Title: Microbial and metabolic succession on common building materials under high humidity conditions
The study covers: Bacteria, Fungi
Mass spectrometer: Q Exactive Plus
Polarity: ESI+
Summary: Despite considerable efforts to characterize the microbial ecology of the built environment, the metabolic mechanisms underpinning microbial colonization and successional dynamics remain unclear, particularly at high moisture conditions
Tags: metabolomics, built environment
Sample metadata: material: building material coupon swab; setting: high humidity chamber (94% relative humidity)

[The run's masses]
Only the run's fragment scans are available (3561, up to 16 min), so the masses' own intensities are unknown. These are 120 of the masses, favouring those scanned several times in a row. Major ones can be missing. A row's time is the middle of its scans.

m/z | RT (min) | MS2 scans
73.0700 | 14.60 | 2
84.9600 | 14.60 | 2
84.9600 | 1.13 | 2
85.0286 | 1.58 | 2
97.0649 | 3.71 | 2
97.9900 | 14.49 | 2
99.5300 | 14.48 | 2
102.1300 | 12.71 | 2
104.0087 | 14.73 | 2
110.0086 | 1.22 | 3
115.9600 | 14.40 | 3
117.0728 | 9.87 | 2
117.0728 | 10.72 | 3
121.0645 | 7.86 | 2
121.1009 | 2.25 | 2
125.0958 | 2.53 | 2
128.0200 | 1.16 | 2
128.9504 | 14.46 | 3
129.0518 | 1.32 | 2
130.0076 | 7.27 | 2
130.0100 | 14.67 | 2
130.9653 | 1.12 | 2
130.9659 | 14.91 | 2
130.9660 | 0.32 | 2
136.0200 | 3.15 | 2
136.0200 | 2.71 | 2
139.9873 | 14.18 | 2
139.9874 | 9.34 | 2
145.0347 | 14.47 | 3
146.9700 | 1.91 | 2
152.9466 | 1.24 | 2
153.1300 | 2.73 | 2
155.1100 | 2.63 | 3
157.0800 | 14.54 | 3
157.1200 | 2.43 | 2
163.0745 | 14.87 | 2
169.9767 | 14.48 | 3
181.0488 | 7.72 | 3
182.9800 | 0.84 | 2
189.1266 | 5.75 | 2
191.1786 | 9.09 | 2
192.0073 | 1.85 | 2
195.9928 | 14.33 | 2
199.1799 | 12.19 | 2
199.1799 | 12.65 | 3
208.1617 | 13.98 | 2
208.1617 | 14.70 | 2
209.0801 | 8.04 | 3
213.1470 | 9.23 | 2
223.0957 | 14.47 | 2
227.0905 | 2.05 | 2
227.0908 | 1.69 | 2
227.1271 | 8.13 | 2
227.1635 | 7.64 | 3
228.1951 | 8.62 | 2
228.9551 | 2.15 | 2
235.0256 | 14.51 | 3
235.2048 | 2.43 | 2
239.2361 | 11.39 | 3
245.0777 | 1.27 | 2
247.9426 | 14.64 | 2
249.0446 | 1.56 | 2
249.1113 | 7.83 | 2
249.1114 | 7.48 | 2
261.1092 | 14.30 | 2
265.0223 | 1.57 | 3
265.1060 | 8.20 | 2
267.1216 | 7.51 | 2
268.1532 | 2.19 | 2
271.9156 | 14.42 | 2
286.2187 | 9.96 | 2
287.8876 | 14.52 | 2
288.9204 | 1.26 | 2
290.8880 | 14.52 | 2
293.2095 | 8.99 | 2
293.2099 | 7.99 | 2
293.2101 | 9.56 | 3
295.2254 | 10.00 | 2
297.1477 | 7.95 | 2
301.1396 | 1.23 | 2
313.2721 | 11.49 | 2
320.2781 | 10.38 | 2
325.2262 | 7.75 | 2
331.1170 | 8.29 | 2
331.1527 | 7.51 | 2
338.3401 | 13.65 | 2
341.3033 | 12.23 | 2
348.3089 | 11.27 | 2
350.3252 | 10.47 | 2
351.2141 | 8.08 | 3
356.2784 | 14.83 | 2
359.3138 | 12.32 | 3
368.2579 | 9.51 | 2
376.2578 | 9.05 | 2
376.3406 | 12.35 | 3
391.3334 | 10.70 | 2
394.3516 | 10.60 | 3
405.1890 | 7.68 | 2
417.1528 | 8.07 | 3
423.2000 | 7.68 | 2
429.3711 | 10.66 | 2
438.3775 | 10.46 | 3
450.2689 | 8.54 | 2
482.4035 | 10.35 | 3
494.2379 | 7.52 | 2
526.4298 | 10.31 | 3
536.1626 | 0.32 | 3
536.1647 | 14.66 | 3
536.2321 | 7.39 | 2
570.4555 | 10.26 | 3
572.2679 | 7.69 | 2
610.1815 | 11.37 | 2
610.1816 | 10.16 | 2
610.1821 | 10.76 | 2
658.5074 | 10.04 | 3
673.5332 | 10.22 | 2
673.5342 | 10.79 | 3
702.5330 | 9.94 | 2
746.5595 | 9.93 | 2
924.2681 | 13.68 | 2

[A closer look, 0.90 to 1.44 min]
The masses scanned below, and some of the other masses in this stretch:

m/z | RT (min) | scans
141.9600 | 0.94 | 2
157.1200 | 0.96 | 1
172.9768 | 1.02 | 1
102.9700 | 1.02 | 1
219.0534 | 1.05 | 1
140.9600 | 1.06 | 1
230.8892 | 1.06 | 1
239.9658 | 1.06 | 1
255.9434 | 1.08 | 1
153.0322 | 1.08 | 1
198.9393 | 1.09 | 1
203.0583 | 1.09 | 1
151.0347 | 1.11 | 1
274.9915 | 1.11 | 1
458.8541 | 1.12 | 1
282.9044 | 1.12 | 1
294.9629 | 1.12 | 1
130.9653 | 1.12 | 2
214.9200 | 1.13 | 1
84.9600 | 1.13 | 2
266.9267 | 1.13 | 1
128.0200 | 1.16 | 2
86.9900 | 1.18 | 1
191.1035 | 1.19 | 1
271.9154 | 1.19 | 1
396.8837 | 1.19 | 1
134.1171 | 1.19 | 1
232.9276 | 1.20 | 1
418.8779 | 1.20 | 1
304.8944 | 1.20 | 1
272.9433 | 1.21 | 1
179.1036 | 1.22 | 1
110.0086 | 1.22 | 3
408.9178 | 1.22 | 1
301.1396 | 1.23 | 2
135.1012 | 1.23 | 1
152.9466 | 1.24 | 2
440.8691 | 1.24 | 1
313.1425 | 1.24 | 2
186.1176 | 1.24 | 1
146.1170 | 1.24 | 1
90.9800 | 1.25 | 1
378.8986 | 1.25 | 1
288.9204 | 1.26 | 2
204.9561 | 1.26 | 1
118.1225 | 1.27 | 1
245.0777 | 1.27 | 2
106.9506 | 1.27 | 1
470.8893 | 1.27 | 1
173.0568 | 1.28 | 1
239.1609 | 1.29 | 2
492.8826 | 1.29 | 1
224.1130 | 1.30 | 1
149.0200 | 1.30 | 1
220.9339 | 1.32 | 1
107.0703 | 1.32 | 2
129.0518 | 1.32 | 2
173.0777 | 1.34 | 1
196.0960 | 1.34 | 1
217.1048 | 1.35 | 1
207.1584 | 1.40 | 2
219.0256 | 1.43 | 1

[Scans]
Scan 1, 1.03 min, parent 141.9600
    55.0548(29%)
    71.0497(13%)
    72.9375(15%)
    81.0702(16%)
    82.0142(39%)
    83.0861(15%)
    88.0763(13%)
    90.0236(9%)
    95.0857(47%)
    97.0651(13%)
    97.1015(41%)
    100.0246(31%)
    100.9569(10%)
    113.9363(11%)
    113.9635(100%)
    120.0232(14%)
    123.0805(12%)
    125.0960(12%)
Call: No confident match or formula.

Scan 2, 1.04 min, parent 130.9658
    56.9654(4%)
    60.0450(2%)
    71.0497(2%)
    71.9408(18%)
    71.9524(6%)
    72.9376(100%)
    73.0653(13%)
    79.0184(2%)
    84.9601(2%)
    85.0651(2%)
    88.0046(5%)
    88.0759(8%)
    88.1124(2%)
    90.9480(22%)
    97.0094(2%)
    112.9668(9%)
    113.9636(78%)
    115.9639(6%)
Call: Reads as iron adduct ion (FeC2H5NO2+).

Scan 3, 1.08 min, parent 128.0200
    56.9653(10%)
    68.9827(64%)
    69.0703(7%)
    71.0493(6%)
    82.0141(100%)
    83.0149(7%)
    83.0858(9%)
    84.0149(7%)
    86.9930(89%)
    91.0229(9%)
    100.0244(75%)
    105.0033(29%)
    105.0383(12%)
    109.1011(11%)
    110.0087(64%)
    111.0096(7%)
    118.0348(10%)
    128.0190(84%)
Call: Reads as magnesium adduct ion (MgC3H6NO3+).

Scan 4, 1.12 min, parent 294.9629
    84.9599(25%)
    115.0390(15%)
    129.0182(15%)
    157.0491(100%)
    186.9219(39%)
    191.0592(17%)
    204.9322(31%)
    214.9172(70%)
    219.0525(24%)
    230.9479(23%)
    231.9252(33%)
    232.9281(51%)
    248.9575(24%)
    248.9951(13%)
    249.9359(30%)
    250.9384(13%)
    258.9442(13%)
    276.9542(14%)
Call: Likely inorganic or metal-containing ion.

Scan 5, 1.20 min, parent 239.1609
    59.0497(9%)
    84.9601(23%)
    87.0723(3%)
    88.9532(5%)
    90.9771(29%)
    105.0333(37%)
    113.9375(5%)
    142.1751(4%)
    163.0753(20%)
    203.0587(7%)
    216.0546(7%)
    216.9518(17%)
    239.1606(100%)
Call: Tentative composition C12H24NaO3+. This ion alone may not settle the call.

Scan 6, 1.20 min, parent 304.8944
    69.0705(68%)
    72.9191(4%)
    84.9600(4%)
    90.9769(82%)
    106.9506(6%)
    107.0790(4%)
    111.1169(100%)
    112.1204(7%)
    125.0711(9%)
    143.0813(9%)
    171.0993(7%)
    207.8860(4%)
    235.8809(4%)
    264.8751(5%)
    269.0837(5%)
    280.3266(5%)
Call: Likely inorganic or metal-containing ion. A better scan would help confirm this.

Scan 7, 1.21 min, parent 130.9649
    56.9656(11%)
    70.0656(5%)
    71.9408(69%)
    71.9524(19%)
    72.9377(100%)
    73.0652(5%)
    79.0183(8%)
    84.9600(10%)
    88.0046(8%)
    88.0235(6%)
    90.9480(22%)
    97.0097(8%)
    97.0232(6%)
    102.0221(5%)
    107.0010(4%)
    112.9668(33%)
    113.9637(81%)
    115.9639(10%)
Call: Mass differences fit C2H2O3 to 56.9656.

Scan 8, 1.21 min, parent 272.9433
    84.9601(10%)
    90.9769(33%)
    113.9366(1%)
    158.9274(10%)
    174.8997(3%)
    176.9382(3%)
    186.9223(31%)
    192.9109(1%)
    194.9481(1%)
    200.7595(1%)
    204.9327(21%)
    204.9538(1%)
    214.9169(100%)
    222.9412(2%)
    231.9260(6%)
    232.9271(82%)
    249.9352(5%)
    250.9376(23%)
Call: Likely inorganic or metal-containing ion.

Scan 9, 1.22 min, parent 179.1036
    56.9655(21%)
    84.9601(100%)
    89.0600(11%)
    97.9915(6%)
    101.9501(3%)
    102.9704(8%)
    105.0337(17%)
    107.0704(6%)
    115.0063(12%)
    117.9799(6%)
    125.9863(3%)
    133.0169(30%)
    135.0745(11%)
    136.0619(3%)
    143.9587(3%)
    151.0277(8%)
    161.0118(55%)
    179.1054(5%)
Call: Composition C9H16NaO2+; not identified further. This ion alone may not settle the call. Some main peaks are unassigned, so the spectrum may be mixed.

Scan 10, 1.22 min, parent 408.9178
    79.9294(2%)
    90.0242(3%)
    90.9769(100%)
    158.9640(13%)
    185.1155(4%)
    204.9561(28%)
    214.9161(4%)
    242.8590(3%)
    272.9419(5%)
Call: Likely inorganic or metal-containing ion.

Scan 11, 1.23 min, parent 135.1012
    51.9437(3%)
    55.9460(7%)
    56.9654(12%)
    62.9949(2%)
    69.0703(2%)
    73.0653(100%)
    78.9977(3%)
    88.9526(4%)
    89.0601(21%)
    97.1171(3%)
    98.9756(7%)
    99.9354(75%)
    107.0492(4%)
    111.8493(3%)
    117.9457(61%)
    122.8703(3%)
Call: [M+H]+ of C6H14O3, probably 2-(2-Ethoxyethoxy)ethanol, CCOCCOCCO.

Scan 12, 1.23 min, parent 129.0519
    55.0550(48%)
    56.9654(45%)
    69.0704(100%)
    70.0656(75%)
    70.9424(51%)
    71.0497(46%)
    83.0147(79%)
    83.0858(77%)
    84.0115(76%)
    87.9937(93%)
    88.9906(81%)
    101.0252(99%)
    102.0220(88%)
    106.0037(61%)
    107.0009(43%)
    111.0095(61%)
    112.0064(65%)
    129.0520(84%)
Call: No confident match or formula.

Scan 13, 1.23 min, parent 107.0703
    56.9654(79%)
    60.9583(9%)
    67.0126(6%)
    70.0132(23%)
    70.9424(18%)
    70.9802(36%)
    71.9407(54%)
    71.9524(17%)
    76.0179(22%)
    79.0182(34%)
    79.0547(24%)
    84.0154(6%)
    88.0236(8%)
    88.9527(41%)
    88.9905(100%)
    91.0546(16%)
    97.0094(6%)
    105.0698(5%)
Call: Tentative composition C4H11O3+. This ion alone may not settle the call. Some main peaks are unassigned, so the spectrum may be mixed.

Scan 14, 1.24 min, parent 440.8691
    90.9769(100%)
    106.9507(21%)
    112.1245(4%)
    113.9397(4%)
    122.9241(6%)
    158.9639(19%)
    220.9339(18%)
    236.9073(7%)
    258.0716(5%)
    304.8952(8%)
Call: Likely inorganic or metal-containing ion.

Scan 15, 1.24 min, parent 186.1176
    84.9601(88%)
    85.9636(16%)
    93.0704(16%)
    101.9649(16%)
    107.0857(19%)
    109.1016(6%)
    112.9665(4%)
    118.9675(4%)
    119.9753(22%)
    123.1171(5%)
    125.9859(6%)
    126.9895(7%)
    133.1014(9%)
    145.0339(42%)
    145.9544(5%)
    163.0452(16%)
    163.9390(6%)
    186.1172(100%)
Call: Low-mass fragments fit 123.1171 C9H15+, 109.1016 C8H13+.

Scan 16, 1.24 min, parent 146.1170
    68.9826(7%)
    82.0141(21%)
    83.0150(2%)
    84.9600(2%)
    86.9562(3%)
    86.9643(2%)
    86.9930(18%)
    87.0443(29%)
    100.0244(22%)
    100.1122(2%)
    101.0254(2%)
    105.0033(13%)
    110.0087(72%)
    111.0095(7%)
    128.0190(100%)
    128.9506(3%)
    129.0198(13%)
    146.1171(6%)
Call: Tentative composition C7H16NO2+. Some main peaks are unassigned, so the spectrum may be mixed.

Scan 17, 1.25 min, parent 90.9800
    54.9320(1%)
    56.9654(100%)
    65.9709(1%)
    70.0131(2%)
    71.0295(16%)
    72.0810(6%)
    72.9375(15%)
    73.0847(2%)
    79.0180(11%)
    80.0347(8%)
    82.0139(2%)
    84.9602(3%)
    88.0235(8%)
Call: Unknown.

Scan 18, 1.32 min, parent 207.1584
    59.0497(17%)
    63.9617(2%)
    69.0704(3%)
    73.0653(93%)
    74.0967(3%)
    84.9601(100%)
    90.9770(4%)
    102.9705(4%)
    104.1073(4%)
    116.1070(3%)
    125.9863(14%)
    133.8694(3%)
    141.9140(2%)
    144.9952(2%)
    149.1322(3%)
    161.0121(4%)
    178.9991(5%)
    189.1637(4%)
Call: C10H23O4+; most likely C10H22O4 as [M+H]+. No structure assigned.

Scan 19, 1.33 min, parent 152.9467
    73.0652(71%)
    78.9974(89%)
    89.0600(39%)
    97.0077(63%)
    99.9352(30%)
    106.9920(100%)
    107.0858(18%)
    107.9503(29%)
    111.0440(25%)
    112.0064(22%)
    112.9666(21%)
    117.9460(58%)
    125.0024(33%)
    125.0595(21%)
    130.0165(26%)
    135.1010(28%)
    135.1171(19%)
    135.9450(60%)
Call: Not annotated.

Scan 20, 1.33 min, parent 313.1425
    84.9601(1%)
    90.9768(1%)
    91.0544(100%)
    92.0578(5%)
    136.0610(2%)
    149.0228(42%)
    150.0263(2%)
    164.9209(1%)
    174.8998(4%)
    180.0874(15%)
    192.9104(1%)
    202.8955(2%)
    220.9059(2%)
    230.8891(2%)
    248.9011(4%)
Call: Likely Benzyl butyl phthalate, CCCCOC(=O)c1ccccc1C(=O)OCc1ccccc1 or a close isomer (C19H20O4, [M+H]+). A better scan would help confirm this.
Annotated peaks: 91.0544 C7H7+; 149.0228 C8H5O3+

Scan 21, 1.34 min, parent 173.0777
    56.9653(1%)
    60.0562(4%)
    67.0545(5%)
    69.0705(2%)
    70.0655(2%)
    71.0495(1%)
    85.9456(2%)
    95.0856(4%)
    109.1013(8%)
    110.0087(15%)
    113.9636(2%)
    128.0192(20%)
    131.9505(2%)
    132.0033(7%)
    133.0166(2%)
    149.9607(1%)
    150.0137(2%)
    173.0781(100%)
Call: C6H14NaO4+; most likely C6H14O4 as [M+Na]+. No structure assigned.

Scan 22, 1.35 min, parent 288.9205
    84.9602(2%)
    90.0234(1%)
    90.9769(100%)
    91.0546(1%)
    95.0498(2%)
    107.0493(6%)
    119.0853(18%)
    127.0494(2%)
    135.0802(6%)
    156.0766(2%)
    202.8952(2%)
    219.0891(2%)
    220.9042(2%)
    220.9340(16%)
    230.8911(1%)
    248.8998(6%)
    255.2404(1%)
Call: Likely inorganic or metal-containing ion.

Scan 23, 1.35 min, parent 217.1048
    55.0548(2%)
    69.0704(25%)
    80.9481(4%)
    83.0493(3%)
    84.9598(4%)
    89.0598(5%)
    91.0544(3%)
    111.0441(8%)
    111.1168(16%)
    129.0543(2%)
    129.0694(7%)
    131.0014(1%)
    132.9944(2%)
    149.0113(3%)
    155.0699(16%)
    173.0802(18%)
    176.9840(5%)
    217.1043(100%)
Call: Low-mass fragments fit 129.0694 C10H9+, 91.0544 C7H7+, 89.0598 C4H9O2+, 55.0548 C4H7+.

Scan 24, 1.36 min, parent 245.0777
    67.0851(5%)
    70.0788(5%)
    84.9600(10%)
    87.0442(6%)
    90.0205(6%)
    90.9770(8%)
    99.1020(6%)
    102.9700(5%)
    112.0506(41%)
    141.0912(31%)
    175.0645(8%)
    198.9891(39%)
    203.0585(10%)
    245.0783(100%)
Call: Composition C12H14NaO4+; not identified further. This ion alone may not settle the call.

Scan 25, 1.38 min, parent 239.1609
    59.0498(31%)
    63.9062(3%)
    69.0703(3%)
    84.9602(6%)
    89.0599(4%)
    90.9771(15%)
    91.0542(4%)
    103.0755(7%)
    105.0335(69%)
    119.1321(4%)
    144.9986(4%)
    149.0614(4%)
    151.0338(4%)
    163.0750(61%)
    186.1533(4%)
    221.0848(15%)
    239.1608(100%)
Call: Tentative composition C12H24NaO3+. This spectrum alone may not be enough to confirm it.

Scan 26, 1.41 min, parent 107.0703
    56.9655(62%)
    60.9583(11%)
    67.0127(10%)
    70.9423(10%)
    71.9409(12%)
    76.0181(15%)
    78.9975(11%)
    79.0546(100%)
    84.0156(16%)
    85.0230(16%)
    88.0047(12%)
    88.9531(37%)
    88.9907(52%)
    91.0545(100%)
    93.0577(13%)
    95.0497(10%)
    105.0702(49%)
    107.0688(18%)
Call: Composition C4H11O3+; not identified further. A better scan would help confirm this. Some main peaks are unassigned, so the spectrum may be mixed.

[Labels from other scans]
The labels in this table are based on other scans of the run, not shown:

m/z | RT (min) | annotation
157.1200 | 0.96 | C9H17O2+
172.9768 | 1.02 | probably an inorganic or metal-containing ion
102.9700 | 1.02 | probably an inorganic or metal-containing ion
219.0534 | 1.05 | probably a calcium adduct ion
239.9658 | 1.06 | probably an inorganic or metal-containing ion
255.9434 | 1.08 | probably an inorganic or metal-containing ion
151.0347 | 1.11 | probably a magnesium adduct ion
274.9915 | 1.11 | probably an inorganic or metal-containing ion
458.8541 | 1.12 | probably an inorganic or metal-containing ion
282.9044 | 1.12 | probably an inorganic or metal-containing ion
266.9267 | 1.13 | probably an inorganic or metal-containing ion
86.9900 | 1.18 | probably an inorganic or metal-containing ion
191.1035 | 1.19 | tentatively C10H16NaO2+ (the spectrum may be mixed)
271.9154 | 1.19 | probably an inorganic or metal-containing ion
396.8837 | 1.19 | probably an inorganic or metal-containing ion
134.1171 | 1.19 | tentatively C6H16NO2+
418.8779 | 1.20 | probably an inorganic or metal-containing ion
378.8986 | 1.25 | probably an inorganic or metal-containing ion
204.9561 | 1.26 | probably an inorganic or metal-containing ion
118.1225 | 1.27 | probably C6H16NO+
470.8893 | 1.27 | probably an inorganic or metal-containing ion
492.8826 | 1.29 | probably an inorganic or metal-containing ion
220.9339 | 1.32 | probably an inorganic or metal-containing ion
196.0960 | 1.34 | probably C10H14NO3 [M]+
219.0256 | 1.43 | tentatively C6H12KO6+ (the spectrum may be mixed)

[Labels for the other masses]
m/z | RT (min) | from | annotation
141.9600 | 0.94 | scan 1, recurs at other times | unknown (perhaps background, or a peak's tail)
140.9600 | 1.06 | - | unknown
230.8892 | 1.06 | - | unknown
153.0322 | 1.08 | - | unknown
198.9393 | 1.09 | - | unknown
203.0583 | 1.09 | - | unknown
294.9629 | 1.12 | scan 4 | probably an inorganic or metal-containing ion
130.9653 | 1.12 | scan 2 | probably an iron adduct ion
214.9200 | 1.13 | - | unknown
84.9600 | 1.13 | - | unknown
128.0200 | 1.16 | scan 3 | probably a magnesium adduct ion
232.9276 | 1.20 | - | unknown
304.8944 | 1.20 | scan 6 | probably an inorganic or metal-containing ion
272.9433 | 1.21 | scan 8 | probably an inorganic or metal-containing ion
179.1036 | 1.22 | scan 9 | probably C9H16NaO2+ (the spectrum may be mixed)
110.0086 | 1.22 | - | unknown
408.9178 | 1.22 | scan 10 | probably an inorganic or metal-containing ion
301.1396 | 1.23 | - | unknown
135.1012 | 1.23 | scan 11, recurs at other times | likely 2-(2-Ethoxyethoxy)ethanol, C6H14O3 [M+H]+, usually a lab contaminant (perhaps background, or a peak's tail)
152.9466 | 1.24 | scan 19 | unknown
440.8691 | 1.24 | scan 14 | probably an inorganic or metal-containing ion
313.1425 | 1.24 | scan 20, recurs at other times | likely Benzyl butyl phthalate or an isomer, C19H20O4 [M+H]+, usually a lab contaminant (perhaps background, or a peak's tail)
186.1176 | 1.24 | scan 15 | unknown
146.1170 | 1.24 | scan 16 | tentatively C7H16NO2+ (the spectrum may be mixed)
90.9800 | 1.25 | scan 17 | unknown
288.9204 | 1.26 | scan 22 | probably an inorganic or metal-containing ion
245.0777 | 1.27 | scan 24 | probably C12H14NaO4+
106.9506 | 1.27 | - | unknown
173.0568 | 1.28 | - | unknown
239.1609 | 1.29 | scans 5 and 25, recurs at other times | tentatively C12H24NaO3+ (perhaps background, or a peak's tail)
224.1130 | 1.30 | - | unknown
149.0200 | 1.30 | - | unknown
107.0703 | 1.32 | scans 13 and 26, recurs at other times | tentatively C4H11O3+ (the spectrum may be mixed) (perhaps background, or a peak's tail)
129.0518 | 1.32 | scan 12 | unknown
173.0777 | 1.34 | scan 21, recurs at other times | probably C6H14O4 [M+Na]+ (perhaps background, or a peak's tail)
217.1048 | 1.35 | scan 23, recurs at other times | unknown (perhaps background, or a peak's tail)
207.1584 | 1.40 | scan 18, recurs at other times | probably C10H22O4 [M+H]+ (perhaps background, or a peak's tail)